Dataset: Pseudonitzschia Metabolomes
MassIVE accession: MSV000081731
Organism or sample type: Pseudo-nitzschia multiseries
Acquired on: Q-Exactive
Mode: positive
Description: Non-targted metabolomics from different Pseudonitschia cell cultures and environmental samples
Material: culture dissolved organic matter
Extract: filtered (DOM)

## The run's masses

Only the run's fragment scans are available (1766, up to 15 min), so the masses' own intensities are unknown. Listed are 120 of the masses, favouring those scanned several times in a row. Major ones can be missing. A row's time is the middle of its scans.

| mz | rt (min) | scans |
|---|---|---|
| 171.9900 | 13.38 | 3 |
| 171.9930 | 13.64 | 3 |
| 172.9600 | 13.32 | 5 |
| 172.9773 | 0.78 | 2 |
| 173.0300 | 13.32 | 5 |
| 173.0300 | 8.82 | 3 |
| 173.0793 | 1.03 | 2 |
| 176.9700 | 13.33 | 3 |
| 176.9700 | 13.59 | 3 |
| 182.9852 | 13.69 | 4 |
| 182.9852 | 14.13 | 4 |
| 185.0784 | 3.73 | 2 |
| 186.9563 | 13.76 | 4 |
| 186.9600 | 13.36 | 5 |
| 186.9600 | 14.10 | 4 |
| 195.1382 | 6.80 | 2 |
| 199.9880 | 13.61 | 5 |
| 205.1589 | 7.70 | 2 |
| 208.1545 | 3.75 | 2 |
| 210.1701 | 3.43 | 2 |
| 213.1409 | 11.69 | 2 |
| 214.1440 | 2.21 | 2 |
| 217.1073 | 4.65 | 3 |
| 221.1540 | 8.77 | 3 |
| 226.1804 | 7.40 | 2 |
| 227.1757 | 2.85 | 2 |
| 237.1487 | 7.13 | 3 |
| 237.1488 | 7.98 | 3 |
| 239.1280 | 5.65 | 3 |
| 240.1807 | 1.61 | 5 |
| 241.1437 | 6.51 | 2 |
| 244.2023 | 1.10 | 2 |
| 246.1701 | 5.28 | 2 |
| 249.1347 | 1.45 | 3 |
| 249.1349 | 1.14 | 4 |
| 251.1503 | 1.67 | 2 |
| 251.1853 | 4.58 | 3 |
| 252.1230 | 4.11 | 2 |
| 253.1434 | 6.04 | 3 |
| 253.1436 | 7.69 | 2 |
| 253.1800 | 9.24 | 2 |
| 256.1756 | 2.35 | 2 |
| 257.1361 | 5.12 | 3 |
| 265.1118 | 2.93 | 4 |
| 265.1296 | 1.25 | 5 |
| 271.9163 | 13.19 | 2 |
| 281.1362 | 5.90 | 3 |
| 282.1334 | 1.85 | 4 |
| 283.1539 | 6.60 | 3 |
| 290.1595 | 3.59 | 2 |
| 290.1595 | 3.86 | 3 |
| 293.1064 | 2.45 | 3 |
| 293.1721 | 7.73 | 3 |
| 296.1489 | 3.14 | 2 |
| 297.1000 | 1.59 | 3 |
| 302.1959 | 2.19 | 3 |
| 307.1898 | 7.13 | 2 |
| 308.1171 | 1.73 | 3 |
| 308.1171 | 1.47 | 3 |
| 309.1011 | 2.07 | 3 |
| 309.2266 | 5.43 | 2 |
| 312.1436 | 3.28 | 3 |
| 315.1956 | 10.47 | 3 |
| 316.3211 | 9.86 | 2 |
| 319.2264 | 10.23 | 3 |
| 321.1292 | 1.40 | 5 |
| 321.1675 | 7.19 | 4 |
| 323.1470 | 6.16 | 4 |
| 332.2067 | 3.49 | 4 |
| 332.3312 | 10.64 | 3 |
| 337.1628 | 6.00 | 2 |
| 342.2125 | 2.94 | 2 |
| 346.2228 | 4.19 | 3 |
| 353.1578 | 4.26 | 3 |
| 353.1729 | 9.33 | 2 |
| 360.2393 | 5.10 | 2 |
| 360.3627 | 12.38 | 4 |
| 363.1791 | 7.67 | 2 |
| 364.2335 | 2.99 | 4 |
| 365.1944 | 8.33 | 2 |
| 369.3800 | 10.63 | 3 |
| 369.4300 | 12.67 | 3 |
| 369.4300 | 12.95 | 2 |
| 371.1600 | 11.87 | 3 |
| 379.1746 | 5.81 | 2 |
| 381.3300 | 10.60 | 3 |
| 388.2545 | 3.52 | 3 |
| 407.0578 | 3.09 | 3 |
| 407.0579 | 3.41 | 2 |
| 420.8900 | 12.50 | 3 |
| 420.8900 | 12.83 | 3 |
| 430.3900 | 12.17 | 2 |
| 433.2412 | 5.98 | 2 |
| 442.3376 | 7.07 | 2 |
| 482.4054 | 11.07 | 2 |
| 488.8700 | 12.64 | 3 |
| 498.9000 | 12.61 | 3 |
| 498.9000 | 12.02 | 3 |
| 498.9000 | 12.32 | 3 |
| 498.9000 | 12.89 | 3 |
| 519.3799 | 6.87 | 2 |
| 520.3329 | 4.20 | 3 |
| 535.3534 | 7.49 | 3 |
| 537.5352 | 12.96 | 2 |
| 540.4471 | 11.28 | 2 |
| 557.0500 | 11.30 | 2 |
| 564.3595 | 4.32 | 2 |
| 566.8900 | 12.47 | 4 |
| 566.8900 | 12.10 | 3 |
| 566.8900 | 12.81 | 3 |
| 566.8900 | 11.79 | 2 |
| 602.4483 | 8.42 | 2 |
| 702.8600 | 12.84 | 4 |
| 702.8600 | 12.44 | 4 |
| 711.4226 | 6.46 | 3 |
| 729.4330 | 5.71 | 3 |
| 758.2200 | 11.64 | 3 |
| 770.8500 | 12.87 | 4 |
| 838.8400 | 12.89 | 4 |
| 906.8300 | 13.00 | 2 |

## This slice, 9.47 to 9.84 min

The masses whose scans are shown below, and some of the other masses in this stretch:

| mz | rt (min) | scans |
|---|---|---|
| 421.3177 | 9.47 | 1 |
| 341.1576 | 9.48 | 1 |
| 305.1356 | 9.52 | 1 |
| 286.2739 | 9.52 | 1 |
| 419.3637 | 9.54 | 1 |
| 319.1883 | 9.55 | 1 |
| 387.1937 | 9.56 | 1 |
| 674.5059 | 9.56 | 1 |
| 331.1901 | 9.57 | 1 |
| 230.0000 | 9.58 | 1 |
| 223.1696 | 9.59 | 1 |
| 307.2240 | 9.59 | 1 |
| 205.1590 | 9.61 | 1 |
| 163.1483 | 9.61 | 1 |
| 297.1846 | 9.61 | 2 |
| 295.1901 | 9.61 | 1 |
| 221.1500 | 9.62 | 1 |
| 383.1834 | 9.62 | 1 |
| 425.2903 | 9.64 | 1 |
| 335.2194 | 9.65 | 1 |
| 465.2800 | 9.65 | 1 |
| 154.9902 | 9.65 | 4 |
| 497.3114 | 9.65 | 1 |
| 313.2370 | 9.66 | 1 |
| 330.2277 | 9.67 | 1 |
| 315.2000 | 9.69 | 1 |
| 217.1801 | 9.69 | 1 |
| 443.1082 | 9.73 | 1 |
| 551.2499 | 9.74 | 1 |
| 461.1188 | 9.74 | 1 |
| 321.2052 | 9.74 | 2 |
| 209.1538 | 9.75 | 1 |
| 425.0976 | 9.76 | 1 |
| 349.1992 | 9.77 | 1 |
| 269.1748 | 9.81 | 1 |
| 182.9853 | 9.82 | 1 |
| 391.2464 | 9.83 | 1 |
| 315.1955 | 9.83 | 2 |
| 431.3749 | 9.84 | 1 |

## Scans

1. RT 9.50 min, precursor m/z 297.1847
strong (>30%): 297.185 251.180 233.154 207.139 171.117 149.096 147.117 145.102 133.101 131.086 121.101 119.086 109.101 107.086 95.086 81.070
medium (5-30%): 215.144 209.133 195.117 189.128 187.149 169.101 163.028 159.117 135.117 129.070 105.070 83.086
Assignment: The ion is C20H25O2+.
Peak assignments: 81.070: C6H9+; 83.086: C6H11+; 95.086: C7H11+; 105.070: C8H9+; 107.086: C8H11+; 109.101: C8H13+; 119.086: C9H11+; 121.101: C9H13+; 129.070: C10H9+; 131.086: C10H11+; 133.101: C10H13+; 135.117: C10H15+; 145.102: C11H13+; 147.117: C11H15+; 149.096: C10H13O+; 159.117: C12H15+; 169.101: C13H13+; 171.117: C13H15+; 187.149: C14H19+; 189.128: C13H17O+; 195.117: C15H15+; 207.139: C13H19O2+; 209.133: C16H17+; 215.144: C15H19O+; 233.154: C15H21O2+; 251.180: C19H23+; 297.185: C20H25O2+ (precursor)

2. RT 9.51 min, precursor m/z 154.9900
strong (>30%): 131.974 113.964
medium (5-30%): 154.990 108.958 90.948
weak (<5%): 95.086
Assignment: Probably not a sample metabolite as such: iron adduct ion, FeC4H7N2O+.

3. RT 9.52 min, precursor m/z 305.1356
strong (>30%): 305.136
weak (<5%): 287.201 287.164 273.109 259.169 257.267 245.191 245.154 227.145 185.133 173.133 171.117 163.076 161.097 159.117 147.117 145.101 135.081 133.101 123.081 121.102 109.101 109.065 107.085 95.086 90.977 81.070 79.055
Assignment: The ion is C15H22NaO5+. Another ion of the same compound would help confirm this.
Peak assignments: 79.055: C6H7+; 81.070: C6H9+; 95.086: C7H11+; 107.085: C8H11+; 109.065: C7H9O+; 109.101: C8H13+; 121.102: C9H13+; 123.081: C8H11O+; 133.101: C10H13+; 135.081: C9H11O+; 145.101: C11H13+; 147.117: C11H15+; 159.117: C12H15+; 161.097: C11H13O+; 163.076: C10H11O2+; 171.117: C13H15+; 173.133: C13H17+; 185.133: C14H17+; 273.109: C14H18NaO4+; 305.136: C15H22NaO5+ (precursor)

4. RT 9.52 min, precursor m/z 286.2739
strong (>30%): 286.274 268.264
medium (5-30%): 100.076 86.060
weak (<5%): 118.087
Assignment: Ion C17H36NO2+, likely [M+H]+ of C17H35NO2; structure open.
Peak assignments: 86.060: C4H8NO+; 100.076: C5H10NO+; 268.264: C17H34NO+; 286.274: C17H36NO2+ (precursor)

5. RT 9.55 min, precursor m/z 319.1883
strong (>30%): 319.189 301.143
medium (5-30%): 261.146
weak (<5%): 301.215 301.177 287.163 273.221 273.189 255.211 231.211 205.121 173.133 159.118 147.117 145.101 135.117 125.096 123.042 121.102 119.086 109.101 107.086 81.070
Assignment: Ion C17H28NaO4+, likely [M+Na]+ of C17H28O4; structure open.

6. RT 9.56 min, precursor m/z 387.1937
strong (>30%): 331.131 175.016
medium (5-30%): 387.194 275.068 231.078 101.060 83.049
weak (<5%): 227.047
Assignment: Formula candidates: C19H32O6P+, score 0.50. If C19H32O6P+: fragment formulas: 331.131 C15H24O6P+, 275.068 C11H16O6P+, 231.078 C10H16O4P+, 227.047 C10H12O4P+, 175.016 C6H8O4P+, 101.060 C5H9O2+, 83.049 C5H7O+. Mass differences fit C4H8 to 331.131.

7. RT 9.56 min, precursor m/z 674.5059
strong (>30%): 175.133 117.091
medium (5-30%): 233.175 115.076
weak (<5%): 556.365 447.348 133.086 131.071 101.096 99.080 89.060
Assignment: [M+NH4]+ of C33H68O12, probably PPG (11), CC(O)COC(C)COC(C)COC(C)COC(C)COC(C)COC(C)COC(C)COC(C)COC(C)COC(C)CO. Class: Organooxygen compounds.
Peak assignments: 115.076: C6H11O2+; 117.091: C6H13O2+; 175.133: C9H19O3+; 233.175: C12H25O4+
Candidates for C33H68O12 [M+NH4]+, with the chance of each: PPG (11), CC(O)COC(C)COC(C)COC(C)COC(C)COC(C)COC(C)COC(C)COC(C)COC(C)COC(C)CO, p=71%; none of these, p=29%

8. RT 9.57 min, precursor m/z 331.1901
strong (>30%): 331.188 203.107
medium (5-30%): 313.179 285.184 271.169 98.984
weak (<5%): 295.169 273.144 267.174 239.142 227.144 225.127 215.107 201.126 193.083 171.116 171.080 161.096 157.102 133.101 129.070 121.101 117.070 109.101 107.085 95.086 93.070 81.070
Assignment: Mass differences fit H2O to 313.179, CH2O2 to 285.184, C2H4O2 to 271.169. Low-mass fragments fit 157.102 C12H13+, 133.101 C10H13+, 129.070 C10H9+, 121.101 C9H13+, 117.070 C9H9+, 109.101 C8H13+, 107.085 C8H11+, 95.086 C7H11+, 93.070 C7H9+, 81.070 C6H9+.

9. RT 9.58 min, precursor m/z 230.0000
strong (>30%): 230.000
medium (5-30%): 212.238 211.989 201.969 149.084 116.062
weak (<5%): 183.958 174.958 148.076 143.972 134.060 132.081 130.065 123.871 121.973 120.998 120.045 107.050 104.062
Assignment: Mass differences fit H2O to 211.989, C2H4 to 201.969, C2H6O to 183.958.

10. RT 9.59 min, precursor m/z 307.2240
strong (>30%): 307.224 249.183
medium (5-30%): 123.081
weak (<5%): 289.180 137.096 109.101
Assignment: Ion C17H32NaO3+, likely [M+Na]+ of C17H32O3; structure open.
Peak assignments: 123.081: C8H11O+; 249.183: C14H26NaO2+; 307.224: C17H32NaO3+ (precursor)

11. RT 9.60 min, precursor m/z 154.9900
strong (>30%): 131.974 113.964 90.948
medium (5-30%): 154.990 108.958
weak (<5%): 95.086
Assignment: Probably not a sample metabolite as such: iron adduct ion, FeC4H7N2O+.

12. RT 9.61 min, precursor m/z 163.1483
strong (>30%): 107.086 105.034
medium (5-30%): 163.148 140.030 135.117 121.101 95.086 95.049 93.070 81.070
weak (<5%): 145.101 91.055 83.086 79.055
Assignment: Best ion formula, uncertain: C12H19+.

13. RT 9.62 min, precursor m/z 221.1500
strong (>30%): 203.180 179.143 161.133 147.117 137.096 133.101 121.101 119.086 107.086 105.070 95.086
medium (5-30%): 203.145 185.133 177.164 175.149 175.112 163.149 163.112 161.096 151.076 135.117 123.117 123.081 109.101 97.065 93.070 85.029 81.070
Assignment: Low-mass fragments fit 123.117 C9H15+, 109.101 C8H13+, 97.065 C6H9O+, 95.086 C7H11+, 85.029 C4H5O2+, 81.070 C6H9+.

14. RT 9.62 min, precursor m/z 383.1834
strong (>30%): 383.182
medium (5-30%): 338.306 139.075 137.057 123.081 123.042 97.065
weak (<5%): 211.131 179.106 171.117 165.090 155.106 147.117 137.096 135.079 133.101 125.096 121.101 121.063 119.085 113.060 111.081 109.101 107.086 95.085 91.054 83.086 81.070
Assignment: Best ion formula, uncertain: C21H28NaO5+.
Peak assignments: 81.070: C6H9+; 83.086: C6H11+; 91.054: C7H7+; 95.085: C7H11+; 97.065: C6H9O+; 107.086: C8H11+; 109.101: C8H13+; 111.081: C7H11O+; 113.060: C6H9O2+; 119.085: C9H11+; 121.063: C6H10NaO+; 121.101: C9H13+; 123.042: C5H8NaO2+; 123.081: C8H11O+; 125.096: C8H13O+; 133.101: C10H13+; 135.079: C7H12NaO+; 137.057: C6H10NaO2+; 137.096: C9H13O+; 139.075: C8H11O2+; 147.117: C11H15+; 155.106: C9H15O2+; 171.117: C13H15+; 179.106: C11H15O2+; 211.131: C10H20NaO3+; 383.182: C21H28NaO5+ (precursor)

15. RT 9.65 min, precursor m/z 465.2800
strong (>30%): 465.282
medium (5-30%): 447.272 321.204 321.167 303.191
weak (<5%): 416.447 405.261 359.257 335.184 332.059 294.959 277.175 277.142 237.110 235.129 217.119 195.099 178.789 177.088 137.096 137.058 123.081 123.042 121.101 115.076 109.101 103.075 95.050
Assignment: Low-mass fragments fit 123.081 C8H11O+, 121.101 C9H13+, 115.076 C6H11O2+, 103.075 C5H11O2+.

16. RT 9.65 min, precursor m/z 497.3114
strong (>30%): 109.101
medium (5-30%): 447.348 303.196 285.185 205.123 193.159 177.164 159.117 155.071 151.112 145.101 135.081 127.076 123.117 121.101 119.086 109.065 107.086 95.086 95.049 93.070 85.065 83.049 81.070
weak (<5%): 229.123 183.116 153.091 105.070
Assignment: Ion C27H45O8+, likely [M+H]+ of C27H44O8; structure open.
Peak assignments: 81.070: C6H9+; 83.049: C5H7O+; 85.065: C5H9O+; 93.070: C7H9+; 95.049: C6H7O+; 95.086: C7H11+; 105.070: C8H9+; 107.086: C8H11+; 109.065: C7H9O+; 109.101: C8H13+; 119.086: C9H11+; 121.101: C9H13+; 123.117: C9H15+; 127.076: C7H11O2+; 135.081: C9H11O+; 145.101: C11H13+; 151.112: C10H15O+; 153.091: C9H13O2+; 155.071: C8H11O3+; 159.117: C12H15+; 177.164: C13H21+; 183.116: C14H15+; 193.159: C13H21O+; 205.123: C13H17O2+; 229.123: C15H17O2+; 303.196: C19H27O3+

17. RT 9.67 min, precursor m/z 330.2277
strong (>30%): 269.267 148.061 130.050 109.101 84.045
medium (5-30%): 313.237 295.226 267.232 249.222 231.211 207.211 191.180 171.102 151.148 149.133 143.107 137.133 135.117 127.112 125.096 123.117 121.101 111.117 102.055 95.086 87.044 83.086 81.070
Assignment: [M+H]+ of C17H31NO5; probably glutamate dodecanoic acid, CCCCCCCCCCCC(=O)NC(CCC(=O)O)C(=O)O or a near isomer. Class: Carboxylic acids and derivatives. A better scan would help confirm this.
Peak assignments: 81.070: C6H9+; 83.086: C6H11+; 84.045: C4H6NO+; 87.044: C4H7O2+; 95.086: C7H11+; 102.055: C4H8NO2+; 109.101: C8H13+; 111.117: C8H15+; 121.101: C9H13+; 123.117: C9H15+; 125.096: C8H13O+; 127.112: C8H15O+; 130.050: C5H8NO3+; 135.117: C10H15+; 137.133: C10H17+; 143.107: C8H15O2+; 148.061: C5H10NO4+; 149.133: C11H17+; 151.148: C11H19+; 171.102: C9H15O3+; 191.180: C14H23+; 207.211: C15H27+

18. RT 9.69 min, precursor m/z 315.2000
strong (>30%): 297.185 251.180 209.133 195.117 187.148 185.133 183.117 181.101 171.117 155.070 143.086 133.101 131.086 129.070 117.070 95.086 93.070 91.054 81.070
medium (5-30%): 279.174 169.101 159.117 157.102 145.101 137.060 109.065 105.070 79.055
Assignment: Low-mass fragments fit 155.070 C8H11O3+, 109.065 C7H9O+, 105.070 C8H9+, 95.086 C7H11+, 93.070 C7H9+, 91.054 C7H7+, 81.070 C6H9+, 79.055 C6H7+. Commonly read as 91.054 (benzyl or tropylium), though other structures fit.

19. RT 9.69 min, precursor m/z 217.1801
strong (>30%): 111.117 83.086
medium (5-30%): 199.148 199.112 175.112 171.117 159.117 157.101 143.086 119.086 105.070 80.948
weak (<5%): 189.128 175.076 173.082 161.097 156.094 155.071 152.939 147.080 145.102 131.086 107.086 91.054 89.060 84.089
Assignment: Ion C12H25O3+, likely [M+H]+ of C12H24O3; structure open.
Peak assignments: 83.086: C6H11+; 105.070: C8H9+; 111.117: C8H15+; 119.086: C9H11+

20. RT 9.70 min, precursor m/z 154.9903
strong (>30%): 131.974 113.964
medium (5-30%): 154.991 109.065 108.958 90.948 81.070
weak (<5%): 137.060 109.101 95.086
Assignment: Probably not a sample metabolite as such: iron adduct ion, FeC4H7N2O+.

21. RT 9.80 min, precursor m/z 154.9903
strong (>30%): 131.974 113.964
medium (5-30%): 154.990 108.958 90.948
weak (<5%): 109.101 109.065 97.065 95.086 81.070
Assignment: Probably not a sample metabolite as such: iron adduct ion, FeC4H7N2O+.

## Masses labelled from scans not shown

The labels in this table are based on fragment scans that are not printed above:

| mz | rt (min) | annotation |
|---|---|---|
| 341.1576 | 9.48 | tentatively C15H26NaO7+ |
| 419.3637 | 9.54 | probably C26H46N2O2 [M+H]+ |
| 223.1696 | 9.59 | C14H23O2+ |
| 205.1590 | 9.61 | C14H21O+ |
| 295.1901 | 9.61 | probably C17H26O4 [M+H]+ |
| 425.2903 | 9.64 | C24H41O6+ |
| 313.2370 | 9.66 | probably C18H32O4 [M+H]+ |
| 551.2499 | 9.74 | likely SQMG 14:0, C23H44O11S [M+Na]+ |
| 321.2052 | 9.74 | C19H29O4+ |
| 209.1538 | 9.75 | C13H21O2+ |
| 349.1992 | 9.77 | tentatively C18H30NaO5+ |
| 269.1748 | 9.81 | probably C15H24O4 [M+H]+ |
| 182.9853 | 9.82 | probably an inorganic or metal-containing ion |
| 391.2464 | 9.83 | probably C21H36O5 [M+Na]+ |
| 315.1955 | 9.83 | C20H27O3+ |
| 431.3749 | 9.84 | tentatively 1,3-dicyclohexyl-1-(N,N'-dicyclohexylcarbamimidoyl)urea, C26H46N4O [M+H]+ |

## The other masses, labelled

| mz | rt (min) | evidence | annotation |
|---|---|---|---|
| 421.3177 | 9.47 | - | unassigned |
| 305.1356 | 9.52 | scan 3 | probably C15H22NaO5+ |
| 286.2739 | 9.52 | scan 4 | probably C17H35NO2 [M+H]+ |
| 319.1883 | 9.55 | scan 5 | probably C17H28O4 [M+Na]+ |
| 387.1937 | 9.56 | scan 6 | unassigned |
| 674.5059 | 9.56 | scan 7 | likely PPG (11), C33H68O12 [M+NH4]+, usually a lab contaminant |
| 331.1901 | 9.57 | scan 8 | unassigned |
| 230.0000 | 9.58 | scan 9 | unassigned |
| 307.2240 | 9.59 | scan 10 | probably C17H32O3 [M+Na]+ |
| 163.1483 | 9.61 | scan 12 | tentatively C12H19+ |
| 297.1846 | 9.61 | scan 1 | C20H25O2+ |
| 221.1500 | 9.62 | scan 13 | unassigned |
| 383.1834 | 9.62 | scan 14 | tentatively C21H28NaO5+ |
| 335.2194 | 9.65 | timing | probably [M+Na]+ of the molecule that gives 313.2370 (C18H32O4) |
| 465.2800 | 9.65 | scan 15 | unassigned |
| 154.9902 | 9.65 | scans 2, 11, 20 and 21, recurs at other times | probably an iron adduct ion (perhaps background, or a peak's tail) |
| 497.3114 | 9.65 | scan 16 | probably C27H44O8 [M+H]+ |
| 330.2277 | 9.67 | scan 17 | likely glutamate dodecanoic acid or an isomer, C17H31NO5 [M+H]+ |
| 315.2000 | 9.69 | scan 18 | unassigned |
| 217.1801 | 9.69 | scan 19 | probably C12H24O3 [M+H]+ |
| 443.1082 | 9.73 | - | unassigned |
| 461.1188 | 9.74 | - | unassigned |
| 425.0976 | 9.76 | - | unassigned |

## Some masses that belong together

- At 9.66 min, 2 masses probably come from one molecule, C18H32O4: 313.2370 [M+H]+ and 335.2194 [M+Na]+.